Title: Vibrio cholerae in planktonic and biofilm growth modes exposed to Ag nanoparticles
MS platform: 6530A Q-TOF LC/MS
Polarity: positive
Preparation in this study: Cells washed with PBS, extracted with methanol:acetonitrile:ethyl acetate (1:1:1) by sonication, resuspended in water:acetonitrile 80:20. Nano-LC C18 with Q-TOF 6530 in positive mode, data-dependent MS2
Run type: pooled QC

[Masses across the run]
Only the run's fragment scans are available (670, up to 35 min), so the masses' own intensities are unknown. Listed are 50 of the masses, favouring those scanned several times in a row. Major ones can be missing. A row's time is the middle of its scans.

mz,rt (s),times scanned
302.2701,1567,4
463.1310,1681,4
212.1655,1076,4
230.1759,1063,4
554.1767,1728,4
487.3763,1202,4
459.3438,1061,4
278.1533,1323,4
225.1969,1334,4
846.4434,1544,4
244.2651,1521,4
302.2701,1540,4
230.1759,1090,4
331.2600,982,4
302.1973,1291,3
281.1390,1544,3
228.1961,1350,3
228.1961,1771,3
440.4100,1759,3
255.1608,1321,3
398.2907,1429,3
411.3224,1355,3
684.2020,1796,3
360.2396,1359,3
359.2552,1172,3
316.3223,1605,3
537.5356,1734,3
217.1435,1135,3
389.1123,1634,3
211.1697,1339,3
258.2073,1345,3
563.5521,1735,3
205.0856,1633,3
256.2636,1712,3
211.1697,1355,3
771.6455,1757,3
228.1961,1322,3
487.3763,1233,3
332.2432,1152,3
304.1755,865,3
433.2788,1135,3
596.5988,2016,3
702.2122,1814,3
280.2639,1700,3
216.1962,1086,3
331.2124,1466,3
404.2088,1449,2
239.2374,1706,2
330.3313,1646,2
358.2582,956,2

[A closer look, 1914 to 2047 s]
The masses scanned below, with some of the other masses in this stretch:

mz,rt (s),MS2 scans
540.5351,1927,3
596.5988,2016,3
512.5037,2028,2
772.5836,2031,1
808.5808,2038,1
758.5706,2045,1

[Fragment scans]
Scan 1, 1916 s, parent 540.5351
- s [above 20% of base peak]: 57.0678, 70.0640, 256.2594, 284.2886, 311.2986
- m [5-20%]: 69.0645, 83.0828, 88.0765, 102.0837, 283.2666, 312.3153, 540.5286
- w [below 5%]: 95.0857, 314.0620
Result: Ion formula probably C34H70NO3+. This spectrum alone may not be enough to confirm it. Much of the strong signal is not assigned to this ion.

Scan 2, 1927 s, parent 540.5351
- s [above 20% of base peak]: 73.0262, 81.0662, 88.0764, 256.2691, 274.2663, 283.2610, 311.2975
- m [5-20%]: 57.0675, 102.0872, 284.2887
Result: Ion formula probably C34H70NO3+. This spectrum alone may not be enough to confirm it.

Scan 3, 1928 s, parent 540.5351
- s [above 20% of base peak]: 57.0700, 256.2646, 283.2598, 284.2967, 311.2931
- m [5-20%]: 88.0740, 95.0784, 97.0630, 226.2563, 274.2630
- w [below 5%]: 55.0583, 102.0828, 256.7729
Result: Ion formula probably C34H70NO3+. This spectrum alone may not be enough to confirm it.

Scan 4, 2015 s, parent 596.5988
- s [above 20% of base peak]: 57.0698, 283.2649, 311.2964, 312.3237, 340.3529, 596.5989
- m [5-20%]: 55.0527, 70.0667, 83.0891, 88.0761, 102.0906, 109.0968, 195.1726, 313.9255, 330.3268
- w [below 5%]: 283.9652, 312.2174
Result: Low-mass fragments fit 88.0761 C4H10NO+, 57.0698 C4H9+. No formula scored well. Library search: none.

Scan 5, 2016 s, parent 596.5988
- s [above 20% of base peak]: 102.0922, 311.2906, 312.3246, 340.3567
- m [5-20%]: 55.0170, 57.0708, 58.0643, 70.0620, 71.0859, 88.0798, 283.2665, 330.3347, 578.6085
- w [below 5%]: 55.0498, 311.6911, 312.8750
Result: Low-mass fragments fit 71.0859 C5H11+, 58.0643 C3H8N+, 57.0708 C4H9+, 55.0170 C3H3O+. No formula scored well. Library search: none.

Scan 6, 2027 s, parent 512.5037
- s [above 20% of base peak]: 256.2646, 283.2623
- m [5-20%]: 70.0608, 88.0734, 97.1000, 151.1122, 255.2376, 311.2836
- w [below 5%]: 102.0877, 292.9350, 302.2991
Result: Low-mass fragments fit 151.1122 C10H15O+, 97.1000 C7H13+. No formula scored well. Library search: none.

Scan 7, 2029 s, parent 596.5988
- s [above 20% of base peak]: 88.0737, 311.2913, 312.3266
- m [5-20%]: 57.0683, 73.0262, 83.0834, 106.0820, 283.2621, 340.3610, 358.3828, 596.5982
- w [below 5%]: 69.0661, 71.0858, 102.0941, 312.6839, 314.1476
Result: Ion formula probably C38H78NO3+. This scan alone may not settle the call. Much of the strong signal is not assigned to this ion.

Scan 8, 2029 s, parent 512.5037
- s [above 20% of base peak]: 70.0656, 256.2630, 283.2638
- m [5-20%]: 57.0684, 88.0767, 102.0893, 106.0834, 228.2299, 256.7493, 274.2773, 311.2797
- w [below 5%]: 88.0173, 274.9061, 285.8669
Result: Ion formula C32H66NO3+; adduct and structure open.
Fragment ions: 283.2638 C18H35O2+ | 256.2630 C16H34NO+ | 70.0656 C4H8N+

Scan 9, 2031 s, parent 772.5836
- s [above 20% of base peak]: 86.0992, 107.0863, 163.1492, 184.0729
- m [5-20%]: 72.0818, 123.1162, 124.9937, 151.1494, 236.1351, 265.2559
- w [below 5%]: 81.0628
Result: Ion formula C43H83NO8P+; adduct and structure open. Class: Glycerophospholipids. This scan alone may not settle the call.
Fragment ions: 184.0729 C5H15NO4P+ | 123.1162 C9H15+ | 107.0863 C8H11+

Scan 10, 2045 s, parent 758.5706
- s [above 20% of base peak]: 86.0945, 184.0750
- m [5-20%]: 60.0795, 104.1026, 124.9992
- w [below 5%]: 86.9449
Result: Probably PC 34:2, C42H80NO8P, as [M+H]+. This scan alone may not settle the call.
Fragment ions: 184.0750 C12H10NO+ | 124.9992 C2H6O4P+

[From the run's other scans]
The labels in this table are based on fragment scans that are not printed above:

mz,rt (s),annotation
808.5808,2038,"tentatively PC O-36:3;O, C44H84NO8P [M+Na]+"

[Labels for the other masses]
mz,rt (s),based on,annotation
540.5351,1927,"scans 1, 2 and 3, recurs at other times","tentatively C34H70NO3+ (the spectrum may be mixed) (perhaps background, or a peak's tail)"
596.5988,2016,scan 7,tentatively C38H78NO3+ (the spectrum may be mixed)
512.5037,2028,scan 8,C32H66NO3+
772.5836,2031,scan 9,probably C43H83NO8P+
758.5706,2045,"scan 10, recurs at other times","likely PC 34:2, C42H80NO8P [M+H]+ (perhaps background, or a peak's tail)"